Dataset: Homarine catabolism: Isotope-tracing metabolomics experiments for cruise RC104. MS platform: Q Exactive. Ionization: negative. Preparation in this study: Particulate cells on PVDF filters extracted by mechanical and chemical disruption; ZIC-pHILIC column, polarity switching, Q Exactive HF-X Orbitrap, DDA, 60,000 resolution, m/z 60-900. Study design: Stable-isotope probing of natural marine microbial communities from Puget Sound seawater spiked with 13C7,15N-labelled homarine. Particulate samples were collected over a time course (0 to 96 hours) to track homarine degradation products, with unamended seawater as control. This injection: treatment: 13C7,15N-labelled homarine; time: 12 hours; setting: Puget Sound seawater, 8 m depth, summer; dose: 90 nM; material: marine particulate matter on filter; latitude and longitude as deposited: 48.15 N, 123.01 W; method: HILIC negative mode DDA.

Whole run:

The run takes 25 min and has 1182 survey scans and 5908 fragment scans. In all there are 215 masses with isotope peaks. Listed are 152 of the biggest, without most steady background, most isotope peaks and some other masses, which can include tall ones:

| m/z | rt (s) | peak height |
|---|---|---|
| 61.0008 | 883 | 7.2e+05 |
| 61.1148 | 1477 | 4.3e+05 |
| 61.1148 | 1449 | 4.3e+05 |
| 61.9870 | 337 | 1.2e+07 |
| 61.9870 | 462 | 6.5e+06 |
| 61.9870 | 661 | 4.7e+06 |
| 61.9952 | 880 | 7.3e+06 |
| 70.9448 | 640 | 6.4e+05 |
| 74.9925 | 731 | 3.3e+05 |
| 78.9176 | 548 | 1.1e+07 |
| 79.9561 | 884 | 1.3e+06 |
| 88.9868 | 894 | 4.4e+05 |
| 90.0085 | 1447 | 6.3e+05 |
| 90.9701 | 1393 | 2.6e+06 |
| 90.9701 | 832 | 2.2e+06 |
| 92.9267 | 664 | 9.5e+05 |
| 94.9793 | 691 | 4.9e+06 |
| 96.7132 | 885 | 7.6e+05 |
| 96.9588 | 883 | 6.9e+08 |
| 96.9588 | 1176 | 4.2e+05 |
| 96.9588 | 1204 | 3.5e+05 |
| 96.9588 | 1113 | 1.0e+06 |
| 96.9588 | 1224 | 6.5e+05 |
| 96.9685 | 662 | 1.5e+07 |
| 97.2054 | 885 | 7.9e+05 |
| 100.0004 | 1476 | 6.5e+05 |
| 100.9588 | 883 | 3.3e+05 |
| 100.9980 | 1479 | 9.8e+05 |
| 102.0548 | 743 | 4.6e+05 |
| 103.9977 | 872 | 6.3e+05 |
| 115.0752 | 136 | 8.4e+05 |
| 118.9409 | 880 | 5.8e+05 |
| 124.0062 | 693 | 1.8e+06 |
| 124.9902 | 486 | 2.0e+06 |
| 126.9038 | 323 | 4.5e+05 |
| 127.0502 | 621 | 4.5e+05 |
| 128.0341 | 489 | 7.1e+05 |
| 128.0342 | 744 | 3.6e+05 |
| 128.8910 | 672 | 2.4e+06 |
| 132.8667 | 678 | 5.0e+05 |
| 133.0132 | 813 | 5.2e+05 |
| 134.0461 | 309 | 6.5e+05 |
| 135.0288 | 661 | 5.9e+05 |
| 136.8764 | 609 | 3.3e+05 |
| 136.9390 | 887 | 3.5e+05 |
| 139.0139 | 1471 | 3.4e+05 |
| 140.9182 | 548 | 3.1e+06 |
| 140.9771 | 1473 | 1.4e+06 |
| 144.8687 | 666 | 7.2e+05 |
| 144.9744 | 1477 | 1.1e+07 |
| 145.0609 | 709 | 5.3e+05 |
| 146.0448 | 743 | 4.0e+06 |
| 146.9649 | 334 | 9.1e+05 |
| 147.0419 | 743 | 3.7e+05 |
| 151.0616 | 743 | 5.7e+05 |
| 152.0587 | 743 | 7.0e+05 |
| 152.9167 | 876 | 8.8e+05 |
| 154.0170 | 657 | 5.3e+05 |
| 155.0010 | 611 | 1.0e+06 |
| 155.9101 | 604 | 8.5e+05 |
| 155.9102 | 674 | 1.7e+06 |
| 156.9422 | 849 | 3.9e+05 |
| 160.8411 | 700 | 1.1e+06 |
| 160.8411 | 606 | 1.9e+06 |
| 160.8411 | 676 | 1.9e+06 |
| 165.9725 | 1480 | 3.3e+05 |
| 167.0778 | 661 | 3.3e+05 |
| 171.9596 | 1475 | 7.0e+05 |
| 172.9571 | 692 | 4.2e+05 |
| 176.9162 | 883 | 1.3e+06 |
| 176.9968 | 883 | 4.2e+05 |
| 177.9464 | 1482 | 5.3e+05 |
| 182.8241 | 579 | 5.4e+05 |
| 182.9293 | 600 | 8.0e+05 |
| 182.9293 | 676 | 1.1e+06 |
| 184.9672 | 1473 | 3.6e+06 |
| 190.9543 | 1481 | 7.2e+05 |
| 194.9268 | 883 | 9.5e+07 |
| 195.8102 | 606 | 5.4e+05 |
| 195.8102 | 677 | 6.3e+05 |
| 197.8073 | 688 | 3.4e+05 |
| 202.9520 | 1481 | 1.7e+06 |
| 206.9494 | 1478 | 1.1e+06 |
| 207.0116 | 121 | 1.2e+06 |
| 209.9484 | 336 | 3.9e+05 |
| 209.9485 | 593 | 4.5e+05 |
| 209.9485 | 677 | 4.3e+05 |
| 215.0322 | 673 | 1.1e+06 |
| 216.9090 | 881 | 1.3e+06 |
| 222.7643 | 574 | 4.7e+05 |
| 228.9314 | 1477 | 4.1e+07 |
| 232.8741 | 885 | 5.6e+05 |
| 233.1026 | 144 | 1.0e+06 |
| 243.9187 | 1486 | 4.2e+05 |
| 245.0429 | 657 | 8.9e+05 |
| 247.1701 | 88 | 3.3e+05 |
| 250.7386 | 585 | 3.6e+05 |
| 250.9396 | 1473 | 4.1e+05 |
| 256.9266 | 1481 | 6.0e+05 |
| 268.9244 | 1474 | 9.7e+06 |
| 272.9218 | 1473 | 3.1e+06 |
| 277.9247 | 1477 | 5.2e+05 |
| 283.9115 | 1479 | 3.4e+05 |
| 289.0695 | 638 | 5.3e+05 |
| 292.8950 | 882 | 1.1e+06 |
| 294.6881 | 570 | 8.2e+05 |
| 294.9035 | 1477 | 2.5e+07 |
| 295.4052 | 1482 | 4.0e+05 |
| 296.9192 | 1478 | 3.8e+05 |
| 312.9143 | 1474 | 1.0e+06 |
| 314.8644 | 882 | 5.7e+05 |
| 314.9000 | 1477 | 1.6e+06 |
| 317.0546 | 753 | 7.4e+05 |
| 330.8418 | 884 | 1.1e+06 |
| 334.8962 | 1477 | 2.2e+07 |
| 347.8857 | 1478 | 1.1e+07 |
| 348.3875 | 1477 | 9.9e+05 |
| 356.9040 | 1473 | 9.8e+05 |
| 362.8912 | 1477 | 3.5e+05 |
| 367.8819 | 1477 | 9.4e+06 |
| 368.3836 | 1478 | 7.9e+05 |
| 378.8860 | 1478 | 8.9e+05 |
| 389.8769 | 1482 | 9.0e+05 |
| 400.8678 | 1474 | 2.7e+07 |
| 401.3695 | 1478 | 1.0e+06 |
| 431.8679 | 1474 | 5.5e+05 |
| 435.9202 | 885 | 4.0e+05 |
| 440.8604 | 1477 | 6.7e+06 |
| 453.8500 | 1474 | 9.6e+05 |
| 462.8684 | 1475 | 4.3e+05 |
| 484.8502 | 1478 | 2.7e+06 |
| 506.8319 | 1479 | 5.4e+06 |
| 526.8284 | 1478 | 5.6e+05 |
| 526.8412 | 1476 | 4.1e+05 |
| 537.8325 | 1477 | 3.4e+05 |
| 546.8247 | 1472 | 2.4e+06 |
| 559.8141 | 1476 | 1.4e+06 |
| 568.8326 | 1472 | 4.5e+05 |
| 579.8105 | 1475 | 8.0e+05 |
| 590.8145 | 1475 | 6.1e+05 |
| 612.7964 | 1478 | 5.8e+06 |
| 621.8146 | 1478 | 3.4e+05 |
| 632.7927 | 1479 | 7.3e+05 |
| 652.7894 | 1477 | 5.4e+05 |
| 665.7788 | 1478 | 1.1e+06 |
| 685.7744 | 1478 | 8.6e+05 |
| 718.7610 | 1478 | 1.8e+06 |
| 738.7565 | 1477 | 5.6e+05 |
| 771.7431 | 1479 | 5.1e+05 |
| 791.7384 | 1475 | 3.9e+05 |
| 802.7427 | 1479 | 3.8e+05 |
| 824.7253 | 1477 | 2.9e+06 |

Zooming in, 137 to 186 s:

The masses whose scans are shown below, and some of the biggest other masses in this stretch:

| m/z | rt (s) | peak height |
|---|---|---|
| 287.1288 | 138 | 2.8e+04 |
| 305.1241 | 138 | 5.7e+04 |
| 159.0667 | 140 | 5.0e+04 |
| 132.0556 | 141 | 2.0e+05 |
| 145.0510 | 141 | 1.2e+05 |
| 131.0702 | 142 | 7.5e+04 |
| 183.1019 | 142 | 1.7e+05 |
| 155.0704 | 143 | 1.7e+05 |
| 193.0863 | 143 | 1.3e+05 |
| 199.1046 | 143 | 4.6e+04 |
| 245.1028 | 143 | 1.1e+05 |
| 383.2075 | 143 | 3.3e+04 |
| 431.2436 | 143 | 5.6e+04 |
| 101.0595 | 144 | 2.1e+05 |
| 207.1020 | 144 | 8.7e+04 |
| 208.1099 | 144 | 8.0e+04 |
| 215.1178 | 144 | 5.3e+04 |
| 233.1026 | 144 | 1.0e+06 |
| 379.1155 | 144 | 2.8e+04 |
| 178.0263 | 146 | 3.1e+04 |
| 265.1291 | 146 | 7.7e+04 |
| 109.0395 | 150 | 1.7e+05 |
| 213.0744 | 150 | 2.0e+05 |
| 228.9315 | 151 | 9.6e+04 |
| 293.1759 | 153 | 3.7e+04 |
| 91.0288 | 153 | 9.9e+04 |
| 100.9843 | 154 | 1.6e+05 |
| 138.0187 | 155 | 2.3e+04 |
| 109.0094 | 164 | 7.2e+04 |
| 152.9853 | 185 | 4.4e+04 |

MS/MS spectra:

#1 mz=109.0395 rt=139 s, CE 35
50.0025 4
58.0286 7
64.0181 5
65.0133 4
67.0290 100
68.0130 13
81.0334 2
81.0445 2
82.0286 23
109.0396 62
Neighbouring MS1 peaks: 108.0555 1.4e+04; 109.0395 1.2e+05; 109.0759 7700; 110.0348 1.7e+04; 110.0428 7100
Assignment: Mass differences fit HCN to 82.0286, C2H2O to 67.0290. Small ions: 82.0286 C4H4NO-, 68.0130 C3H2NO-, 67.0290 C3H3N2-, 64.0181 C4H2N-. No confident formula. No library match.

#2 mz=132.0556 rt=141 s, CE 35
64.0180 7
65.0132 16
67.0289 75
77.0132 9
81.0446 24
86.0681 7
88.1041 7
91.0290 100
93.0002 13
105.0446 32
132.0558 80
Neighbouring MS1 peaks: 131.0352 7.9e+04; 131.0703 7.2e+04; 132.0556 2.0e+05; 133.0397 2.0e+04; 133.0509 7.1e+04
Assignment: Mass differences fit HCN to 105.0446. Small ions: 105.0446 C6H5N2-, 91.0290 C5H3N2-, 64.0180 C4H2N-. No confident formula. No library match.

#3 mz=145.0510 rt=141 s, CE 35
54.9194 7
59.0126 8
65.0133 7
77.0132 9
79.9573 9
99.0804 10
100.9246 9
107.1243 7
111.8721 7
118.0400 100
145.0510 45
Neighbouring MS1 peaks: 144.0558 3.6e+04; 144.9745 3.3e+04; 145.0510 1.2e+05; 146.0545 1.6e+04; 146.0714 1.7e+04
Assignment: Composition C6H9O4-; not identified further. This scan alone may not settle the call. Much of the strong signal is not assigned to this ion.

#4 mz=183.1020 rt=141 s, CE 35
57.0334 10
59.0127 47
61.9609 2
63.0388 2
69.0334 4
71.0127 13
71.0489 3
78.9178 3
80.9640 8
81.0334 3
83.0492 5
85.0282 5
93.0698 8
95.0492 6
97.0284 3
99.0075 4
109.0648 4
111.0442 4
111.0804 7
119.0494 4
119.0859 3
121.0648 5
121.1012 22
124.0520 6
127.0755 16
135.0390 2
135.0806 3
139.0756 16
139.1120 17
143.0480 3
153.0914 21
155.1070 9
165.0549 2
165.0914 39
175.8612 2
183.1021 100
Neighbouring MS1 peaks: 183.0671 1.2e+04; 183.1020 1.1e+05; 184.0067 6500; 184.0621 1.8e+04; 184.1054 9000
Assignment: Best ion formula, uncertain: C10H15O3-. Confidence 0.63.

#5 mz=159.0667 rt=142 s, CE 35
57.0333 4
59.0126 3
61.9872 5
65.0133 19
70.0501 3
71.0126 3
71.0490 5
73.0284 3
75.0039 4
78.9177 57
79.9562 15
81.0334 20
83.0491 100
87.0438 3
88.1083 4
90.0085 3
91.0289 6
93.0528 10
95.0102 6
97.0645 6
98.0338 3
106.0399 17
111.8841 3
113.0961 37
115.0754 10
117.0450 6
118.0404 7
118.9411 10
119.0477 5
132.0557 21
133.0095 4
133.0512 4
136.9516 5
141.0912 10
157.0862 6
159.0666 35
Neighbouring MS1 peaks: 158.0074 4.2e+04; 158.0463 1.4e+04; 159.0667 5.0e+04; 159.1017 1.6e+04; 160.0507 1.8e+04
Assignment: Mass differences fit HCN to 132.0557. Best ion formula, uncertain: C8H7N4-. This scan alone may not settle the call.

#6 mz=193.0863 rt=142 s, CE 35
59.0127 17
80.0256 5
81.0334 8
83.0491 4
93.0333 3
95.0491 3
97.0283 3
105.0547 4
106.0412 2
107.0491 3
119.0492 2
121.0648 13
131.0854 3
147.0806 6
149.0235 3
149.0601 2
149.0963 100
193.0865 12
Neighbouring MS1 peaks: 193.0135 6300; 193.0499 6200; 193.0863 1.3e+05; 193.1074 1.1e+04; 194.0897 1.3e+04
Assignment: Best ion formula, uncertain: C11H13O3-. Confidence 0.68.

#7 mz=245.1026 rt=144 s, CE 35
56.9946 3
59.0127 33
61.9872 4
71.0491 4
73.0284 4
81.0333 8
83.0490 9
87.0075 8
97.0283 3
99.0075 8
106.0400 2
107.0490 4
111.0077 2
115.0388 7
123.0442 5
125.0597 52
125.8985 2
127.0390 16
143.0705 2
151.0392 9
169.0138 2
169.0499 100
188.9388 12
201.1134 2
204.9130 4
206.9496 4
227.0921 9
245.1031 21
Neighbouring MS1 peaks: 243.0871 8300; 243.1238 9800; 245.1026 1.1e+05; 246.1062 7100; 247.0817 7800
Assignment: Best ion formula, uncertain: C11H17O6-. Confidence 0.77.

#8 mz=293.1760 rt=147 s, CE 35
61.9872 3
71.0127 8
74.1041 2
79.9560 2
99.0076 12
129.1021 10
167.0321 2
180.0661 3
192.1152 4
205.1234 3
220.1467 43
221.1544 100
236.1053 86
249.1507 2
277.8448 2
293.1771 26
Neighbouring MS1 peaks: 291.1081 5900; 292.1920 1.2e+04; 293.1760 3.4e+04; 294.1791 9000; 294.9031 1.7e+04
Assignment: Composition C17H25O4-; not identified further. This scan alone may not settle the call.

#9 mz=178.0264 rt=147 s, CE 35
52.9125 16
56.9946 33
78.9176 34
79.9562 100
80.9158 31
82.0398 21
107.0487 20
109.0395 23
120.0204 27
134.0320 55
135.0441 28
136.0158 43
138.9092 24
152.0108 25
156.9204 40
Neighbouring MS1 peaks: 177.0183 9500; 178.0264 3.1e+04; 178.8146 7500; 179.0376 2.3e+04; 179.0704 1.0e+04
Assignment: Mass differences fit C2H2O to 136.0158. Small ions: 82.0398 C3H4N3-. No confident formula. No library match.

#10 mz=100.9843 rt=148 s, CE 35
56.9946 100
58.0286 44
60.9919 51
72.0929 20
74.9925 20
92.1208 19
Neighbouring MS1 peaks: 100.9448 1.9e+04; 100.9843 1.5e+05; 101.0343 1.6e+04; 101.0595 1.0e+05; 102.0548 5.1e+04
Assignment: Mass differences fit CO2 to 56.9946. No confident formula. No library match. The spectrum may be mixed.

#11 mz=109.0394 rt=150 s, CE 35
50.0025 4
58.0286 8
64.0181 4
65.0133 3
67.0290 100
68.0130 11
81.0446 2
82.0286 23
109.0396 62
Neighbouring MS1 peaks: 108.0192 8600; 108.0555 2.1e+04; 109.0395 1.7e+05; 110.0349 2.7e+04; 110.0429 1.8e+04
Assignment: Mass differences fit HCN to 82.0286, C2H2O to 67.0290. Small ions: 82.0286 C4H4NO-, 68.0130 C3H2NO-, 67.0290 C3H3N2-. No confident formula. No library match.

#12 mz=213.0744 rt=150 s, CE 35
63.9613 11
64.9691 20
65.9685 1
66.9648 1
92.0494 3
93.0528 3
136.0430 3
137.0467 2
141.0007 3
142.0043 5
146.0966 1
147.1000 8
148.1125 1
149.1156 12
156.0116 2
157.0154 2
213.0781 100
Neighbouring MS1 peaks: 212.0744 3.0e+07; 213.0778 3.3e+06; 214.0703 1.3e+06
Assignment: Small ions: 146.0966 C10H12N-, 92.0494 C6H6N-. No confident formula. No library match. The spectrum may be mixed.

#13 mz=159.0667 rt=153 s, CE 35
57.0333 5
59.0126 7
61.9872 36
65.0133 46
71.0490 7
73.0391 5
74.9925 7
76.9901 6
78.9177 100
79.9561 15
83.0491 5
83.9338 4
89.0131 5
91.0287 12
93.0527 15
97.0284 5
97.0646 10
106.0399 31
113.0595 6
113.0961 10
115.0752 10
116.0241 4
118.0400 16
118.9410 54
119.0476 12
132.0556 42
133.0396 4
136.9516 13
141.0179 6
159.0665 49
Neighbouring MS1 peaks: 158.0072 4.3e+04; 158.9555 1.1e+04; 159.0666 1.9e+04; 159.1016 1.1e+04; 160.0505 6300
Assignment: Mass differences fit HCN to 132.0556. Best ion formula, uncertain: C8H7N4-. This scan alone may not settle the call. The spectrum may be mixed.

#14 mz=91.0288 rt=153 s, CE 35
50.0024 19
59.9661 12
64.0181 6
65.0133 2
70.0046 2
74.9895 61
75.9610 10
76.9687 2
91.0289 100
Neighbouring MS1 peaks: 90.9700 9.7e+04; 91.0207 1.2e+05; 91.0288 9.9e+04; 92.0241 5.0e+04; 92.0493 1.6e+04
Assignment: Small ions: 64.0181 C4H2N-. No confident formula. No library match. The spectrum may be mixed.

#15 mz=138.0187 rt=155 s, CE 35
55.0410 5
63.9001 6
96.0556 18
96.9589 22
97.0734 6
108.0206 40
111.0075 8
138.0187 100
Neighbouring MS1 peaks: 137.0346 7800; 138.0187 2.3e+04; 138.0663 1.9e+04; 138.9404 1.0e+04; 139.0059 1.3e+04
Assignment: Mass differences fit HCN to 111.0075. Small ions: 111.0075 C5H3O3-. No confident formula. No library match.

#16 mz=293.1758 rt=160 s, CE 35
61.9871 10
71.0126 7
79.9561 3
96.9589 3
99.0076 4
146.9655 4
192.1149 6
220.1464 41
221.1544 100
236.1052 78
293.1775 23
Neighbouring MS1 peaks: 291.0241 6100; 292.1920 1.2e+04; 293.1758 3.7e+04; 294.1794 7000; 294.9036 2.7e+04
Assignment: Composition C17H25O4-; not identified further. This scan alone may not settle the call.

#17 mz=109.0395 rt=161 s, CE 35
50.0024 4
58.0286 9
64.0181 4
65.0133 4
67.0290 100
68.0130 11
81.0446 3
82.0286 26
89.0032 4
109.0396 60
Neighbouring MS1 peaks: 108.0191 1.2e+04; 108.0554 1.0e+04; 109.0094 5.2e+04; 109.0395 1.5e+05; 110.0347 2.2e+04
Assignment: Mass differences fit HCN to 82.0286, C2H2O to 67.0290. Small ions: 82.0286 C4H4NO-, 68.0130 C3H2NO-, 67.0290 C3H3N2-. No confident formula. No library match.

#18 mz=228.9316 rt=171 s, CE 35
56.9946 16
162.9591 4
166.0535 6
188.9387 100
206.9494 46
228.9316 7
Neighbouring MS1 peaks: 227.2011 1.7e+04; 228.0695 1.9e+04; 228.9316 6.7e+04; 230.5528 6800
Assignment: Reads as inorganic or metal-containing ion. Confidence 0.80.

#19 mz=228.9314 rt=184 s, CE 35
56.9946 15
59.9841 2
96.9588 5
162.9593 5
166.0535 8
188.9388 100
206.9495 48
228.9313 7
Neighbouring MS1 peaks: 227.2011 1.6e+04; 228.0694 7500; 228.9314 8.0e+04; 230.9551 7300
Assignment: Reads as inorganic or metal-containing ion. Confidence 0.80.

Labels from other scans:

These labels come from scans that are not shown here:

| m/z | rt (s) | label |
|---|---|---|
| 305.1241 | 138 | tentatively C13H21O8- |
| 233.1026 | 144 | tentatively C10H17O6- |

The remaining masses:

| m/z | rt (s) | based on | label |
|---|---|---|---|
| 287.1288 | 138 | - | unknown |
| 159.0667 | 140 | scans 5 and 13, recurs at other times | tentatively C8H7N4- (perhaps background, or a peak's tail) |
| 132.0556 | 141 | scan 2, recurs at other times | unknown (perhaps background, or a peak's tail) |
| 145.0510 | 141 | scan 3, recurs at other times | probably C6H9O4- (the spectrum may be mixed) (perhaps background, or a peak's tail) |
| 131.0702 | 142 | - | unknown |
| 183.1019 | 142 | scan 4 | tentatively C10H15O3- |
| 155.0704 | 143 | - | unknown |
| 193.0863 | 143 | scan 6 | tentatively C11H13O3- |
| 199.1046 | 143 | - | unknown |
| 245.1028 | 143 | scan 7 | tentatively C11H17O6- |
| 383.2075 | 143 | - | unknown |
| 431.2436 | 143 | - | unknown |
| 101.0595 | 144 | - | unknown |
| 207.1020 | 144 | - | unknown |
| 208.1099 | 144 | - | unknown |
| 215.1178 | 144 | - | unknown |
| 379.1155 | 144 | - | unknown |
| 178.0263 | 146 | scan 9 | unknown |
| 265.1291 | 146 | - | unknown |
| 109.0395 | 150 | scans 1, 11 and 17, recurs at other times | unknown (perhaps background, or a peak's tail) |
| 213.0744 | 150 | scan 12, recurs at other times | unknown (perhaps background, or a peak's tail) |
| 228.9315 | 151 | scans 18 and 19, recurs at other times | probably an inorganic or metal-containing ion (perhaps background, or a peak's tail) |
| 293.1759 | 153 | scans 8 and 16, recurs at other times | probably C17H25O4- (perhaps background, or a peak's tail) |
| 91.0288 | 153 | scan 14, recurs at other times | unknown (perhaps background, or a peak's tail) |
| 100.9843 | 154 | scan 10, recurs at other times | unknown (perhaps background, or a peak's tail) |
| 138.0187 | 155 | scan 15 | unknown |
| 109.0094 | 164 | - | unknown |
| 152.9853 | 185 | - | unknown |